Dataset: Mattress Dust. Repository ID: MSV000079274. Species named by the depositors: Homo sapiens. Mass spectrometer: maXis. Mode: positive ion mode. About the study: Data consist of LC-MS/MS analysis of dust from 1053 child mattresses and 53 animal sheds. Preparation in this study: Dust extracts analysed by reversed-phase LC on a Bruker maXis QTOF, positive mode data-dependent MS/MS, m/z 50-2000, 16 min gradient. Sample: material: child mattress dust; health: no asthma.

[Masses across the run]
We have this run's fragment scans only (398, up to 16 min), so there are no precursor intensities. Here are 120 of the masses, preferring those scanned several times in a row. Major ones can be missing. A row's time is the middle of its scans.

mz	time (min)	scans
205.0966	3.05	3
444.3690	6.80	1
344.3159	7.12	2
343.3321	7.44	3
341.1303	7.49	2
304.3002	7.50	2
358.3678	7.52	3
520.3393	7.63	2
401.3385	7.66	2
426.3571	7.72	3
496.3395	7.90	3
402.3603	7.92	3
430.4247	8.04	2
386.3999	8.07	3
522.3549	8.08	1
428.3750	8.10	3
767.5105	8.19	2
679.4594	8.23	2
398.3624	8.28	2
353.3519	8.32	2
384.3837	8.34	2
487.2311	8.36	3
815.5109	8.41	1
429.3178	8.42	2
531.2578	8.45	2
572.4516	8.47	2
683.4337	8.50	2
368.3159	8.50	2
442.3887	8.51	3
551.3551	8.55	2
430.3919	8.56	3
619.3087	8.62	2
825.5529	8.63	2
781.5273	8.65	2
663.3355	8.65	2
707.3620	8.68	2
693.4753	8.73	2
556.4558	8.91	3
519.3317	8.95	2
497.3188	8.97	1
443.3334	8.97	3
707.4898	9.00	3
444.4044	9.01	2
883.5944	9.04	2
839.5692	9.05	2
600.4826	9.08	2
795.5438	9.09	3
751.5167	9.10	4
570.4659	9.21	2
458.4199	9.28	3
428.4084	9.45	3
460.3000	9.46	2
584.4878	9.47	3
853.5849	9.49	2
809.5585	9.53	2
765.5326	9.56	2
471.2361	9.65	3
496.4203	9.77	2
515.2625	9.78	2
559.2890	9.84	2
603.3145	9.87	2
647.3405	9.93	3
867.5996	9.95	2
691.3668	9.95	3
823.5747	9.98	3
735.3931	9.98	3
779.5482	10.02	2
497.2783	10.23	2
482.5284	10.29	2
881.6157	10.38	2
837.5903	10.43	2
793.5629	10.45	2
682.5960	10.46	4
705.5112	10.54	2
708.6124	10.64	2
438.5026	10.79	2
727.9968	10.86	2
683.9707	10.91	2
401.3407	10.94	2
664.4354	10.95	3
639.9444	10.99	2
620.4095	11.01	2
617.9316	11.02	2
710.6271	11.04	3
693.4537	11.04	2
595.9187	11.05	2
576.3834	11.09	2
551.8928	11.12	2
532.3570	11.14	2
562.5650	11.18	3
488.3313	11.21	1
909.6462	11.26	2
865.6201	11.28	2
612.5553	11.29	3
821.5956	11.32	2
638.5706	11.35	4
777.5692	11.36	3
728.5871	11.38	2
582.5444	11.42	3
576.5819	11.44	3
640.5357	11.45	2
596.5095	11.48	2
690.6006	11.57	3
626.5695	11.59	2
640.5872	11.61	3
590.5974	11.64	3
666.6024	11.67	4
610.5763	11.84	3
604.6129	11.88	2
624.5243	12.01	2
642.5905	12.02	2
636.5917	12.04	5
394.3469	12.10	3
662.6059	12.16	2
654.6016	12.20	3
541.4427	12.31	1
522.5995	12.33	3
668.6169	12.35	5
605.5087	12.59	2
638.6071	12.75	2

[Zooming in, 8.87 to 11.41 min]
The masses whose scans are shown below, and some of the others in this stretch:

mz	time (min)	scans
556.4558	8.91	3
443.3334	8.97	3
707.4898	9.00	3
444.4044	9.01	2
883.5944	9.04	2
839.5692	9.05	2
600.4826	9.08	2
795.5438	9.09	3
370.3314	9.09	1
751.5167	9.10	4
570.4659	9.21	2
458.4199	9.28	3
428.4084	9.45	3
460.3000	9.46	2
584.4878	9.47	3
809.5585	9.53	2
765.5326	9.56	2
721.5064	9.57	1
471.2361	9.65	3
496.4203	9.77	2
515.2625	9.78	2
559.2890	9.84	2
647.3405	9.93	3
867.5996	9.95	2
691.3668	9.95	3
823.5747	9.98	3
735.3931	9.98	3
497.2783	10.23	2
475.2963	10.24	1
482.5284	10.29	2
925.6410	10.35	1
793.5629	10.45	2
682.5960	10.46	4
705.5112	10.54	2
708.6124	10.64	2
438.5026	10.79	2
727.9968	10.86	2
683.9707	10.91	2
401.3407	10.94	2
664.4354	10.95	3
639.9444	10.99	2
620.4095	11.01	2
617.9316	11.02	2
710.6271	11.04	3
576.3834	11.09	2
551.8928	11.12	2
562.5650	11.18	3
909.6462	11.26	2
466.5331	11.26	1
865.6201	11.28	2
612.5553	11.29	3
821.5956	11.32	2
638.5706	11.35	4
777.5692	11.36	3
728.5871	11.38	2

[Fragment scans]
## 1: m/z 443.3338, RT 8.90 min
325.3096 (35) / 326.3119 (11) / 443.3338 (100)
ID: Likely formula C23H48O6 ([M+Na]+, ion C23H48NaO6+). Class: Organooxygen compounds. This ion alone may not settle the call.
Assigned peaks: m/z 325.3096 C21H41O2+; m/z 443.3338 precursor

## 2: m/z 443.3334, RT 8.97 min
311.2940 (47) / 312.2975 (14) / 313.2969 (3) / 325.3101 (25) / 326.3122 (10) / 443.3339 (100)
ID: Likely formula C23H48O6 ([M+Na]+, ion C23H48NaO6+). Class: Organooxygen compounds. This ion alone may not settle the call.
Assigned peaks: m/z 311.2940 C20H39O2+; m/z 325.3101 C21H41O2+; m/z 443.3339 precursor

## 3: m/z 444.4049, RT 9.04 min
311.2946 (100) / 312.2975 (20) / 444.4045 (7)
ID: Tentative composition C26H54NO4+.
Assigned peaks: m/z 311.2946 C20H39O2+; m/z 444.4045 precursor
Possible structures for C26H54NO4 [M]+ (probability): CCCCCCCCCCCCCCCCCC(=O)OCC[N+](C)(C)CCOCCO (in silico), p=0.11; not listed, p=0.89

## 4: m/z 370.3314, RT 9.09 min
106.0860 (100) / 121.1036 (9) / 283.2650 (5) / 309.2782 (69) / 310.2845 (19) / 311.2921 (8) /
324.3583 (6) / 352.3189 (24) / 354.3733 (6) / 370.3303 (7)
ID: Likely the lipid FA 18:1 amide of diethanolamine (C22H43NO3, [M+H]+).
Assigned peaks: m/z 106.0860 C4H12NO2+; m/z 283.2650 C18H35O2+; m/z 309.2782 C20H37O2+; m/z 311.2921 C20H39O2+; m/z 352.3189 C22H42NO2+; m/z 370.3303 precursor

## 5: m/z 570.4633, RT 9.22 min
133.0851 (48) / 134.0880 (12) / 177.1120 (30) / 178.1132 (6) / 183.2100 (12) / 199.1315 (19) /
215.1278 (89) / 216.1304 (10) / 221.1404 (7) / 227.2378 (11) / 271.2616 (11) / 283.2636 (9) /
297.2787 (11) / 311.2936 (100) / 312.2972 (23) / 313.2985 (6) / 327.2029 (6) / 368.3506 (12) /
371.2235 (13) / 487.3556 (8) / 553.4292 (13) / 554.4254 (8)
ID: Likely formula C29H60O9 ([M+NH4]+, ion C29H64NO9+). Class: Organooxygen compounds. This scan alone may not settle the call.
Assigned peaks: m/z 133.0851 C6H13O3+; m/z 177.1120 C8H17O4+; m/z 183.2100 C13H27+; m/z 199.1315 C11H19O3+; m/z 215.1278 C11H19O4+; m/z 227.2378 C15H31O+; m/z 271.2616 C17H35O2+; m/z 283.2636 C18H35O2+; m/z 297.2787 C19H37O2+; m/z 311.2936 C20H39O2+; m/z 327.2029 C14H31O8+; m/z 371.2235 C16H35O9+; m/z 553.4292 C29H61O9+; m/z 554.4254 C28H60NO9+
Possible structures for C29H60O9 [M+NH4]+ (probability): CCCCCCCCCCCCCOCCOCCOCCOCCOCCOCCOCCOCCO, p=0.23; CC(C)CCCCCCCCCCOCCOCCOCCOCCOCCOCCOCCOCCO, p=0.08; not listed, p=0.69

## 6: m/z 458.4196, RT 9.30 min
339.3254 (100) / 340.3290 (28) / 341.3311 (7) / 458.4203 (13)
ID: Ranked ion formulas (unconfirmed): C27H56NO4+ 0.49.

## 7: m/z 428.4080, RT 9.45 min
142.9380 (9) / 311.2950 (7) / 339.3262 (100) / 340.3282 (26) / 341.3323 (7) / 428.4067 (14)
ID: Likely formula C26H54NO3 ([M]+, ion C26H54NO3+).
Assigned peaks: m/z 311.2950 C20H39O2+; m/z 339.3262 C22H43O2+; m/z 428.4067 precursor
Possible structures for C26H54NO3 [M]+ (probability): CCCCCCCCCCCCCCCCCCCC(=O)OCC[N+](C)(C)CCO (in silico), p=0.17; not listed, p=0.83

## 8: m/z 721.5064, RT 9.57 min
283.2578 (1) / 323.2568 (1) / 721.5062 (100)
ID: Likely formula C36H74O12 ([M+Na]+, ion C36H74NaO12+). This ion alone may not settle the call.

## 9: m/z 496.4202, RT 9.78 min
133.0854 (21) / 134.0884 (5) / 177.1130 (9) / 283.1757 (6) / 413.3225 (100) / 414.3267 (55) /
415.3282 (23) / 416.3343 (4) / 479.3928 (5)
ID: The ion is C26H58NO7+. Some main peaks are unassigned, so the spectrum may be mixed.

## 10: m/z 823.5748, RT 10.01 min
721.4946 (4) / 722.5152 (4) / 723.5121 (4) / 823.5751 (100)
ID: Tentative composition C41H84NaO14+. This ion alone may not settle the call.

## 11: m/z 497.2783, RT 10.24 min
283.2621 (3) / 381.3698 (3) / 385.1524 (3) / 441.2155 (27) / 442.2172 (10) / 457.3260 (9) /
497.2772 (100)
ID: Tentatively bis(2,4-ditert-butylphenyl) hydrogen phosphate, CC(C)(C)c1ccc(OP(=O)(O)Oc2ccc(C(C)(C)C)cc2C(C)(C)C)c(C(C)(C)C)c1 (C28H43O4P, [M+Na]+). Class: Organic phosphoric acids and derivatives. This ion alone may not settle the call.
Assigned peaks: m/z 385.1524 C20H27NaO4P+; m/z 441.2155 C24H35NaO4P+; m/z 497.2772 precursor

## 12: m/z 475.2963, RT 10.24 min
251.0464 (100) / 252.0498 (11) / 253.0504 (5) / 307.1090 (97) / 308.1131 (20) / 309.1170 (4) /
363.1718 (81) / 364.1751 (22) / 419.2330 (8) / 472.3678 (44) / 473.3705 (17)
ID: Elutes with scan 11, and together they fit one molecule, C28H43O4P, as [M+Na]+ there and [M+H]+ here. Tentatively bis(2,4-ditert-butylphenyl) hydrogen phosphate, CC(C)(C)c1ccc(OP(=O)(O)Oc2ccc(C(C)(C)C)cc2C(C)(C)C)c(C(C)(C)C)c1 (C28H43O4P, [M+H]+). Class: Organic phosphoric acids and derivatives.
Assigned peaks: m/z 307.1090 C16H20O4P+; m/z 363.1718 C20H28O4P+; m/z 419.2330 C24H36O4P+
Possible structures for C28H43O4P [M+H]+ (probability): bis(2,4-ditert-butylphenyl) hydrogen phosphate, CC(C)(C)c1ccc(OP(=O)(O)Oc2ccc(C(C)(C)C)cc2C(C)(C)C)c(C(C)(C)C)c1, p=0.56; not listed, p=0.44

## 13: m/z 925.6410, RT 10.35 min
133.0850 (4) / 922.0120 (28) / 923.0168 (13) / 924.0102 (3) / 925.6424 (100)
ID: Tentative composition C46H94NaO16+. This ion alone may not settle the call.

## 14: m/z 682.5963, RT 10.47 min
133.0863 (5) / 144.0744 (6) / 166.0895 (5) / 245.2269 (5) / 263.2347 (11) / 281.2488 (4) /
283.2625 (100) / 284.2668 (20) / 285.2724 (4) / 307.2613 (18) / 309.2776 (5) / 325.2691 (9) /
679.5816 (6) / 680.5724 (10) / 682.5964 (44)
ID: Tentative composition C41H80NO6+.
Assigned peaks: m/z 245.2269 C18H29+; m/z 263.2347 C18H31O+; m/z 281.2488 C18H33O2+; m/z 283.2625 C18H35O2+; m/z 307.2613 C20H35O2+; m/z 309.2776 C20H37O2+; m/z 682.5964 precursor

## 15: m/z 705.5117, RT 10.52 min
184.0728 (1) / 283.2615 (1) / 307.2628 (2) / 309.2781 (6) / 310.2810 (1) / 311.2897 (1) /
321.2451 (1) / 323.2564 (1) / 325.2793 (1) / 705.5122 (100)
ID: Likely formula C36H74O11 ([M+Na]+, ion C36H74NaO11+). This ion alone may not settle the call.
Assigned peaks: m/z 283.2615 C18H35O2+; m/z 321.2451 C20H33O3+; m/z 705.5122 precursor

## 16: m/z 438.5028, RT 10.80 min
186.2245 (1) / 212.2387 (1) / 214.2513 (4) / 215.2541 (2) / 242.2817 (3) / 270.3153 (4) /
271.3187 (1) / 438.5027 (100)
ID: The ion is C30H64N+. Class: Organonitrogen compounds.
Assigned peaks: m/z 212.2387 C14H30N+; m/z 214.2513 C14H32N+; m/z 242.2817 C16H36N+; m/z 270.3153 C18H40N+; m/z 438.5027 precursor

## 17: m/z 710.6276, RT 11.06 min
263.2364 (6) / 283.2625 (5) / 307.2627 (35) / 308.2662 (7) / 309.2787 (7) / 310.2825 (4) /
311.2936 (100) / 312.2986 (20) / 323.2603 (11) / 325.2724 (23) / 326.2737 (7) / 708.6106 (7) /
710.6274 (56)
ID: Tentative composition C43H84NO6+.
Assigned peaks: m/z 263.2364 C18H31O+; m/z 283.2625 C18H35O2+; m/z 307.2627 C20H35O2+; m/z 309.2787 C20H37O2+; m/z 311.2936 C20H39O2+; m/z 325.2724 C20H37O3+; m/z 710.6274 precursor

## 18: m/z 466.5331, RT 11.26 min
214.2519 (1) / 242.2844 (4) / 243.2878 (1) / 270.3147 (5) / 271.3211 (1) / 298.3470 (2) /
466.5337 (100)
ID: The ion is C32H68N+. Class: Organonitrogen compounds.
Assigned peaks: m/z 214.2519 C14H32N+; m/z 242.2844 C16H36N+; m/z 270.3147 C18H40N+; m/z 298.3470 C20H44N+; m/z 466.5337 precursor

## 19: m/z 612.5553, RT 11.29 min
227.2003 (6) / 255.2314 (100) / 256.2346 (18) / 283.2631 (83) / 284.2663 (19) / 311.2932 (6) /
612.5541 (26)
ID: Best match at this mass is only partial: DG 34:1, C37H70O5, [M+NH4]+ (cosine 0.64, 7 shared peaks).

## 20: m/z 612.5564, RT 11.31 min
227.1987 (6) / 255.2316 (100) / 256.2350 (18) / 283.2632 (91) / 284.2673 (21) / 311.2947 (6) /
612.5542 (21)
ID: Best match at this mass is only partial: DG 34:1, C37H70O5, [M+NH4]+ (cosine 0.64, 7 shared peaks).

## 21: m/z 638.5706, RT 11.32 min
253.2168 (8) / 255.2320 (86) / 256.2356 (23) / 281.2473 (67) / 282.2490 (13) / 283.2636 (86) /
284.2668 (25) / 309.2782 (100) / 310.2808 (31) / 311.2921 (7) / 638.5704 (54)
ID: Likely formula C39H76NO5 ([M]+, ion C39H76NO5+).
Assigned peaks: m/z 253.2168 C16H29O2+; m/z 255.2320 C16H31O2+; m/z 281.2473 C18H33O2+; m/z 283.2636 C18H35O2+; m/z 309.2782 C20H37O2+; m/z 311.2921 C20H39O2+; m/z 638.5704 precursor
Possible structures for C39H76NO5 [M]+ (probability): CCCCCCCCC=CCCCCCCCC(=O)OCC[N+](C)(CCO)CCOC(=O)CCCCCCCCCCCCC (in silico), p=0.15; not listed, p=0.85

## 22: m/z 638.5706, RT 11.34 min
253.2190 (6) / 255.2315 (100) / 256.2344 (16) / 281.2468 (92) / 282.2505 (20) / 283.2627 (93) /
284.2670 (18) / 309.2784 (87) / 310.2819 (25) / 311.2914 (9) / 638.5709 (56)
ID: Likely formula C39H76NO5 ([M]+, ion C39H76NO5+).
Assigned peaks: m/z 253.2190 C16H29O2+; m/z 255.2315 C16H31O2+; m/z 281.2468 C18H33O2+; m/z 283.2627 C18H35O2+; m/z 309.2784 C20H37O2+; m/z 311.2914 C20H39O2+; m/z 638.5709 precursor
Possible structures for C39H76NO5 [M]+ (probability): CCCCCCCCC=CCCCCCCCC(=O)OCC[N+](C)(CCO)CCOC(=O)CCCCCCCCCCCCC (in silico), p=0.15; not listed, p=0.85

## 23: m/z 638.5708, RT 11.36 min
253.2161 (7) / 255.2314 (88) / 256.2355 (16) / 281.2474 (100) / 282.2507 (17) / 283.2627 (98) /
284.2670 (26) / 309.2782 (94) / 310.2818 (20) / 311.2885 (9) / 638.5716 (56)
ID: Likely formula C39H76NO5 ([M]+, ion C39H76NO5+).
Assigned peaks: m/z 253.2161 C16H29O2+; m/z 255.2314 C16H31O2+; m/z 281.2474 C18H33O2+; m/z 283.2627 C18H35O2+; m/z 309.2782 C20H37O2+; m/z 638.5716 precursor
Possible structures for C39H76NO5 [M]+ (probability): CCCCCCCCC=CCCCCCCCC(=O)OCC[N+](C)(CCO)CCOC(=O)CCCCCCCCCCCCC (in silico), p=0.15; not listed, p=0.85

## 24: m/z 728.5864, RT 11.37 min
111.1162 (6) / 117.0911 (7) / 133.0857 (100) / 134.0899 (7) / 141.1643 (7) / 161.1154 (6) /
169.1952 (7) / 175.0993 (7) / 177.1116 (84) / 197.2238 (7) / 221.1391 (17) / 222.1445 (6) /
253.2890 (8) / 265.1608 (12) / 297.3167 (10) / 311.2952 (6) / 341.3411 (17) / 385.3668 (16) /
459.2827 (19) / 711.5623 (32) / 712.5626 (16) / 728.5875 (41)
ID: Tentatively CCCCCCCCCCCCCCCCCCOCCOCCOCCOCCOCCOCCOCCOCCOCCOCCO or a related isomer (C38H78O11, [M+NH4]+). Class: Organooxygen compounds.
Assigned peaks: m/z 111.1162 C8H15+; m/z 117.0911 C6H13O2+; m/z 141.1643 C10H21+; m/z 161.1154 C8H17O3+; m/z 169.1952 C12H25+; m/z 253.2890 C18H37+; m/z 265.1608 C19H21O+; m/z 297.3167 C20H41O+; m/z 311.2952 C20H39O2+; m/z 341.3411 C22H45O2+; m/z 385.3668 C24H49O3+; m/z 459.2827 C20H43O11+; m/z 711.5623 C38H79O11+; m/z 712.5626 C37H78NO11+; m/z 728.5875 precursor
Possible structures for C38H78O11 [M+NH4]+ (probability): CCCCCCCCCCCCCCCCCCOCCOCCOCCOCCOCCOCCOCCOCCOCCOCCO, p=0.38; not listed, p=0.62

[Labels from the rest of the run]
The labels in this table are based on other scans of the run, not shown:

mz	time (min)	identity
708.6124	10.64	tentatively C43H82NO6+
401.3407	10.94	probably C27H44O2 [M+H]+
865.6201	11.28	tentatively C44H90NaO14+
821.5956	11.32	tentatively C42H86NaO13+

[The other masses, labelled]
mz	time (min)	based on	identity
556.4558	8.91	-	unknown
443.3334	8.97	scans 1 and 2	probably C23H48O6 [M+Na]+
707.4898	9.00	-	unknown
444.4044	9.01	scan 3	tentatively C26H54NO4+
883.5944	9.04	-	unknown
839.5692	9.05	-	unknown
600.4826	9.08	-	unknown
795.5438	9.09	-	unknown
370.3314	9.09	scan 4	likely FA 18:1 amide of diethanolamine, C22H43NO3 [M+H]+, usually a lab contaminant
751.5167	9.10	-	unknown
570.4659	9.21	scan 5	probably C29H60O9 [M+NH4]+
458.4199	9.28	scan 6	unknown
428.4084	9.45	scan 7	probably C26H54NO3 [M]+
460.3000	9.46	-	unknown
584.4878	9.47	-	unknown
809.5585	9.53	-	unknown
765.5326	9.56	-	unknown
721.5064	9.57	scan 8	probably C36H74O12 [M+Na]+
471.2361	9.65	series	likely a PEG-type polymer or detergent, in a series with steps of C2H4O
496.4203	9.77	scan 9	probably C26H58NO7+ (the spectrum may be mixed)
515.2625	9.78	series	likely a PEG-type polymer or detergent, in a series with steps of C2H4O
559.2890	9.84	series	likely a PEG-type polymer or detergent, in a series with steps of C2H4O
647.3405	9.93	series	likely a PEG-type polymer or detergent, in a series with steps of C2H4O
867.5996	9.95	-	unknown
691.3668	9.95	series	likely a PEG-type polymer or detergent, in a series with steps of C2H4O
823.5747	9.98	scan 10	tentatively C41H84NaO14+
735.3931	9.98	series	likely a PEG-type polymer or detergent, in a series with steps of C2H4O
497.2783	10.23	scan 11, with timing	probably [M+Na]+ of the molecule that gives 475.2963 (C28H43O4P), usually a lab contaminant
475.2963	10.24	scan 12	tentatively bis(2,4-ditert-butylphenyl) hydrogen phosphate, C28H43O4P [M+H]+, usually a lab contaminant
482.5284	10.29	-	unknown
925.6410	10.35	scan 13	tentatively C46H94NaO16+
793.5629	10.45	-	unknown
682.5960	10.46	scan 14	tentatively C41H80NO6+
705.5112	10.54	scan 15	probably C36H74O11 [M+Na]+
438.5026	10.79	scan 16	C30H64N+
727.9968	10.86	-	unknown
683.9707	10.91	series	likely a PEG-type polymer or detergent, in a series with steps of C2H4O
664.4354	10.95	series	likely a PEG-type polymer or detergent, in a series with steps of C2H4O
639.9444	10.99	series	likely a PEG-type polymer or detergent, in a series with steps of C2H4O
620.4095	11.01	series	likely a PEG-type polymer or detergent, in a series with steps of C2H4O
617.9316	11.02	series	likely a PEG-type polymer or detergent, in a series with steps of C2H4O
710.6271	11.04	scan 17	tentatively C43H84NO6+
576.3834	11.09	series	likely a PEG-type polymer or detergent, in a series with steps of C2H4O
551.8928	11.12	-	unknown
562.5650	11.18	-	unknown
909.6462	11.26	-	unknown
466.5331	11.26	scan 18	C32H68N+
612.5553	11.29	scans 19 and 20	unknown
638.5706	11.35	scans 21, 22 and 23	probably C39H76NO5 [M]+
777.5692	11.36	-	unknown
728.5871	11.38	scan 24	tentatively CCCCCCCCCCCCCCCCCCOCCOCCOCCOCCOCCOCCOCCOCCOCCOCCO or an isomer, C38H78O11 [M+NH4]+, usually a lab contaminant

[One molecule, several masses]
- At 10.24 min, 2 masses probably come from one molecule, tentatively bis(2,4-ditert-butylphenyl) hydrogen phosphate (C28H43O4P), usually a lab contaminant: 475.2963 [M+H]+ and 497.2783 [M+Na]+.